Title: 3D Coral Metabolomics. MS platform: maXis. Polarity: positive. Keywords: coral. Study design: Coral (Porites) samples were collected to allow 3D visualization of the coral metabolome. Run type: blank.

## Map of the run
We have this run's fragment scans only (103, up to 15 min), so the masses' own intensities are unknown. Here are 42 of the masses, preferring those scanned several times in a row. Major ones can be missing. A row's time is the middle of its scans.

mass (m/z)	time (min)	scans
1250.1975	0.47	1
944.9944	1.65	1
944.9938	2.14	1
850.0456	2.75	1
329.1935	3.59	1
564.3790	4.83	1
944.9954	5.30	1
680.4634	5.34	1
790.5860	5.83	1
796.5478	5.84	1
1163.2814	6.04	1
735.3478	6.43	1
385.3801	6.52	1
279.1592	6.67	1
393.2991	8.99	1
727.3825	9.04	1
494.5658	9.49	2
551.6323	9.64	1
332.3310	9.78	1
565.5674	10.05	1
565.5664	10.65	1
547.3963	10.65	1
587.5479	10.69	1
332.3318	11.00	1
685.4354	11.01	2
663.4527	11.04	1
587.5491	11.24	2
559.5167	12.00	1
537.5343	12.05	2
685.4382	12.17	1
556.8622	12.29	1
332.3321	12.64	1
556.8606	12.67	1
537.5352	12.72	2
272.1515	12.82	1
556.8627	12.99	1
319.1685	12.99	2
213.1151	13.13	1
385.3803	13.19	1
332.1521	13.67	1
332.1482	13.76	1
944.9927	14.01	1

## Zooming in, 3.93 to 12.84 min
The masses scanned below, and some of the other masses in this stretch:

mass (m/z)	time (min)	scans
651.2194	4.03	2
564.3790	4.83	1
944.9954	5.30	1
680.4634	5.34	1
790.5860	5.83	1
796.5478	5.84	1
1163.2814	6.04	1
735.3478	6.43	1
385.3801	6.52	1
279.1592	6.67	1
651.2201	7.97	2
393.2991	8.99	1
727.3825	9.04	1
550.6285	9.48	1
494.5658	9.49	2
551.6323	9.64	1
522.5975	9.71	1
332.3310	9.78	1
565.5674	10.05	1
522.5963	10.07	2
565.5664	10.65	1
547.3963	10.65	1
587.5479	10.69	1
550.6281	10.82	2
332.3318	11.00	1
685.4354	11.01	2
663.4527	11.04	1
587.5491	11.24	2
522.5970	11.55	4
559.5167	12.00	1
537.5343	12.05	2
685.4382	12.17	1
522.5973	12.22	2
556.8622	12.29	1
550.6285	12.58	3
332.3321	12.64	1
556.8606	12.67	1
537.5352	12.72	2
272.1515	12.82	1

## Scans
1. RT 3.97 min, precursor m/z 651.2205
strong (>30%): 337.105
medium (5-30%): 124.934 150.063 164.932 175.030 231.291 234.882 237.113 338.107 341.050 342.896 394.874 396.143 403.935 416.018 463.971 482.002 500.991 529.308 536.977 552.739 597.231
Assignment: Best ion formula, uncertain: C36H36NaO10+. Estimated probability 0.57.
Peak formulas, by exact mass: m/z 237.113 C13H17O4+

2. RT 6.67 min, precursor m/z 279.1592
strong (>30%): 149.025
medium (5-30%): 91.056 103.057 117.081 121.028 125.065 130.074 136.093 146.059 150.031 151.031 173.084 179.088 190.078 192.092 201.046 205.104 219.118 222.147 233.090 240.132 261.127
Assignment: Ion C16H23O4+, likely [M+H]+ of C16H22O4; structure open. Some main peaks are unassigned, so the spectrum may be mixed.

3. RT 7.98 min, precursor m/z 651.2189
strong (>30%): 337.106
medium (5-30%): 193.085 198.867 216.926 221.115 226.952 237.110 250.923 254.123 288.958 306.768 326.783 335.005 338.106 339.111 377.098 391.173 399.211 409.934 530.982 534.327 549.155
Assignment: Best ion formula, uncertain: C36H36NaO10+. Estimated probability 0.54.
Peak formulas, by exact mass: m/z 377.098 C20H18NaO6+; m/z 237.110 C11H18NaO4+; m/z 221.115 C11H18NaO3+

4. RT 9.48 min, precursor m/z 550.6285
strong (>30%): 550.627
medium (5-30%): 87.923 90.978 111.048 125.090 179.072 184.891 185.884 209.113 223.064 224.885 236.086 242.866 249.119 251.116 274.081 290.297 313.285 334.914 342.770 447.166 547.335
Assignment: Best ion formula, uncertain: C38H80N+. Some main peaks are unassigned, so the spectrum may be mixed.

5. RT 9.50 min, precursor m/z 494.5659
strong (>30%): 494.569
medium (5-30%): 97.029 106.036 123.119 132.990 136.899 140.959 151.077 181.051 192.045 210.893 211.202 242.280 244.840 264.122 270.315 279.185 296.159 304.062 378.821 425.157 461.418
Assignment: Best ion formula, uncertain: C34H72N+. Some main peaks are unassigned, so the spectrum may be mixed.

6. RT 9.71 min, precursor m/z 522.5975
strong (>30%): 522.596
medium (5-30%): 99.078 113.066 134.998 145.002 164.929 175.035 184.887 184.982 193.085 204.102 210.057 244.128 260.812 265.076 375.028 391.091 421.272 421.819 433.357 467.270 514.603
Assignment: Best ion formula, uncertain: C36H76N+. Some main peaks are unassigned, so the spectrum may be mixed.

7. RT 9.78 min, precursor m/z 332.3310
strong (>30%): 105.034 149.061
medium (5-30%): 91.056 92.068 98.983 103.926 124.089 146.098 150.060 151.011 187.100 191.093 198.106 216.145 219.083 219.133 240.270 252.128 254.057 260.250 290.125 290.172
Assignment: Best ion formula, uncertain: C23H42N+. Some main peaks are unassigned, so the spectrum may be mixed.

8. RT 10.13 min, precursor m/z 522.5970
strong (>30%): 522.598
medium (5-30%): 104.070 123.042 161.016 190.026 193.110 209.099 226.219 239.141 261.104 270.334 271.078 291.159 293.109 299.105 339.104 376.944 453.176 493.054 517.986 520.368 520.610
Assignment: Best ion formula, uncertain: C36H76N+.

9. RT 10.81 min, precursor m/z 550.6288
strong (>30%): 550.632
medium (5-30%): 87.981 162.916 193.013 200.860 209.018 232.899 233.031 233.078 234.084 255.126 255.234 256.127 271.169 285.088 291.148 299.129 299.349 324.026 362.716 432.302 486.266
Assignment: Best ion formula, uncertain: C38H80N+. Some main peaks are unassigned, so the spectrum may be mixed.

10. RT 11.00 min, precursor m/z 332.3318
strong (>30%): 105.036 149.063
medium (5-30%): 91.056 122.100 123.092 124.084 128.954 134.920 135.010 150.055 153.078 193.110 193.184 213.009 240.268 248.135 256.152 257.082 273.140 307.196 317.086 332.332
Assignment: Best ion formula, uncertain: C23H42N+. Some main peaks are unassigned, so the spectrum may be mixed.

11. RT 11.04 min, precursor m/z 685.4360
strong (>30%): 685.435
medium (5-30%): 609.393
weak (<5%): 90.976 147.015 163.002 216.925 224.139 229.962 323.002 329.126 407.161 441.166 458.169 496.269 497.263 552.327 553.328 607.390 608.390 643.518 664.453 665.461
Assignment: Best ion formula, uncertain: C42H63NaO4P+. This ion alone may not settle the call.

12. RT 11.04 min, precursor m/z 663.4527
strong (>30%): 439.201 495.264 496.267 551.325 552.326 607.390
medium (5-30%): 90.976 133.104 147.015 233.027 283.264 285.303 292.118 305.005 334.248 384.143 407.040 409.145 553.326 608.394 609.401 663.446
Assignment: [M+H]+ of C42H63O4P; a weak lead is Tris(2,4-di-tert-butylphenyl)phosphate, CC(C)(C)c1ccc(OP(=O)(Oc2ccc(C(C)(C)C)cc2C(C)(C)C)Oc2ccc(C(C)(C)C)cc2C(C)(C)C)c(C(C)(C)C)c1 or something close to it. Some main peaks are unassigned, so the spectrum may be mixed.

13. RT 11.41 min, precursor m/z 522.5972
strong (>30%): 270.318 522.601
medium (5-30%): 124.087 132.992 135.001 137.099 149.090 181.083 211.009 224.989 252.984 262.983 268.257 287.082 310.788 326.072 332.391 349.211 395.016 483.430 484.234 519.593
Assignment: Best ion formula, uncertain: C36H76N+. Some main peaks are unassigned, so the spectrum may be mixed.

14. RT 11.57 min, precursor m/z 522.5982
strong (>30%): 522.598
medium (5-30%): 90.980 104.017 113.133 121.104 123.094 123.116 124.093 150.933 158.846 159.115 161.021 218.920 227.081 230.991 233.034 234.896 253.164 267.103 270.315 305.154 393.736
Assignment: Best ion formula, uncertain: C36H76N+. Some main peaks are unassigned, so the spectrum may be mixed.

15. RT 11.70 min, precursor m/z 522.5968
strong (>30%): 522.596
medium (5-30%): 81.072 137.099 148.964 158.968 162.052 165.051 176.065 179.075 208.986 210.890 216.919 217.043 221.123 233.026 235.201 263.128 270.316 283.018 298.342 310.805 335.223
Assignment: Best ion formula, uncertain: C36H76N+. Some main peaks are unassigned, so the spectrum may be mixed.

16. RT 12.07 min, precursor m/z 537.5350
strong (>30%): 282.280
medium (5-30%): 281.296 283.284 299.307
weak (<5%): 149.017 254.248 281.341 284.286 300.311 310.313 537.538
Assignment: Best ion formula, uncertain: C34H69N2O2+. This scan alone may not settle the call. Estimated probability 0.72.
Candidates for C34H68N2O2 [M+H]+, with the chance of each: N-[2-(hexadecanoylamino)ethyl]hexadecanamide, CCCCCCCCCCCCCCCC(=O)NCCNC(=O)CCCCCCCCCCCCCCC (0.25); 2-hexyl-N-[2-(2-hexyldecanoylamino)ethyl]decanamide, CCCCCCCCC(CCCCCC)C(=O)NCCNC(=O)C(CCCCCC)CCCCCCCC (0.04); none of these (0.71)
Peak formulas, by exact mass: m/z 537.538 precursor; m/z 299.307 C18H39N2O+; m/z 282.280 C18H36NO+; m/z 281.296 C18H37N2+; m/z 254.248 C16H32NO+

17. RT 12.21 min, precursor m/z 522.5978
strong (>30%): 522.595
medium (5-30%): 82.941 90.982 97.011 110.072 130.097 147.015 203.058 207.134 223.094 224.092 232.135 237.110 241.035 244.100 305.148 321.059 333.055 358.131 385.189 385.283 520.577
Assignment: Best ion formula, uncertain: C36H76N+.

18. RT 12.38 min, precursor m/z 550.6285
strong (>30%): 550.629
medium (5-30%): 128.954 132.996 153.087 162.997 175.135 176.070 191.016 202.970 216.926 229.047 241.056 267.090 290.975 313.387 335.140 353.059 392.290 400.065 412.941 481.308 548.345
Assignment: Best ion formula, uncertain: C38H80N+.

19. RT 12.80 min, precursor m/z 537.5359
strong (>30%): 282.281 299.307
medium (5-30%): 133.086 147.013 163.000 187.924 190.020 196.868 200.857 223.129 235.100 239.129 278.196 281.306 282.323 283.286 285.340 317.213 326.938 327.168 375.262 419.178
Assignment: Best ion formula, uncertain: C34H69N2O2+.

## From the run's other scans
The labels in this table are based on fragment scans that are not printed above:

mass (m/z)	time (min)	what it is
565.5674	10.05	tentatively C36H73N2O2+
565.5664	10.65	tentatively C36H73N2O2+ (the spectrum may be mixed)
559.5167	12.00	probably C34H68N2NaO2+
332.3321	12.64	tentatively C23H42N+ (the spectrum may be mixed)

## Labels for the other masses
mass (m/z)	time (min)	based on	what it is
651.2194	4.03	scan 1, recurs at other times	tentatively C36H36NaO10+ (perhaps background, or a peak's tail)
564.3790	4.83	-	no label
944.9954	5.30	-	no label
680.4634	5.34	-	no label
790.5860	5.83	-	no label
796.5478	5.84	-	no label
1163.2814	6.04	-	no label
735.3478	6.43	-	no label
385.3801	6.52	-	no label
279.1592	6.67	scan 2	probably C16H22O4 [M+H]+ (the spectrum may be mixed)
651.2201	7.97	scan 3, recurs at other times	tentatively C36H36NaO10+ (perhaps background, or a peak's tail)
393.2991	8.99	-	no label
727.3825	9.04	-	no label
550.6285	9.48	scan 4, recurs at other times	tentatively C38H80N+ (the spectrum may be mixed) (perhaps background, or a peak's tail)
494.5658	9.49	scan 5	tentatively C34H72N+ (the spectrum may be mixed)
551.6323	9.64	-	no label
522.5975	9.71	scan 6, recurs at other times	tentatively C36H76N+ (the spectrum may be mixed) (perhaps background, or a peak's tail)
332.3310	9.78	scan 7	tentatively C23H42N+ (the spectrum may be mixed)
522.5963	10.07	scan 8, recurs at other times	tentatively C36H76N+ (perhaps background, or a peak's tail)
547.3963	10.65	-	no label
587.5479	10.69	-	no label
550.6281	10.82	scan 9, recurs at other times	tentatively C38H80N+ (the spectrum may be mixed) (perhaps background, or a peak's tail)
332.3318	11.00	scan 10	tentatively C23H42N+ (the spectrum may be mixed)
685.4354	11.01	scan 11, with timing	probably [M+Na]+ of the molecule that gives 663.4527 (tentatively Tris(2,4-di-tert-butylphenyl)phosphate or an isomer), usually a lab contaminant
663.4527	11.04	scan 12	tentatively Tris(2,4-di-tert-butylphenyl)phosphate or an isomer, C42H63O4P [M+H]+ (the spectrum may be mixed), usually a lab contaminant
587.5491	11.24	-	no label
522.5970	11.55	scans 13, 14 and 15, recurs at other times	tentatively C36H76N+ (the spectrum may be mixed) (perhaps background, or a peak's tail)
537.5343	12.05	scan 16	tentatively C34H69N2O2+
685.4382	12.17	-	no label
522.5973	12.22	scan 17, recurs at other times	tentatively C36H76N+ (perhaps background, or a peak's tail)
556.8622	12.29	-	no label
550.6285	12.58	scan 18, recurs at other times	tentatively C38H80N+ (perhaps background, or a peak's tail)
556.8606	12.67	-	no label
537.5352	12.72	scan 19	tentatively C34H69N2O2+
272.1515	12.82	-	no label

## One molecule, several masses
- At 11.04 min, 2 masses probably come from one molecule, tentatively Tris(2,4-di-tert-butylphenyl)phosphate or an isomer (C42H63O4P), usually a lab contaminant: 663.4527 [M+H]+ and 685.4354 [M+Na]+.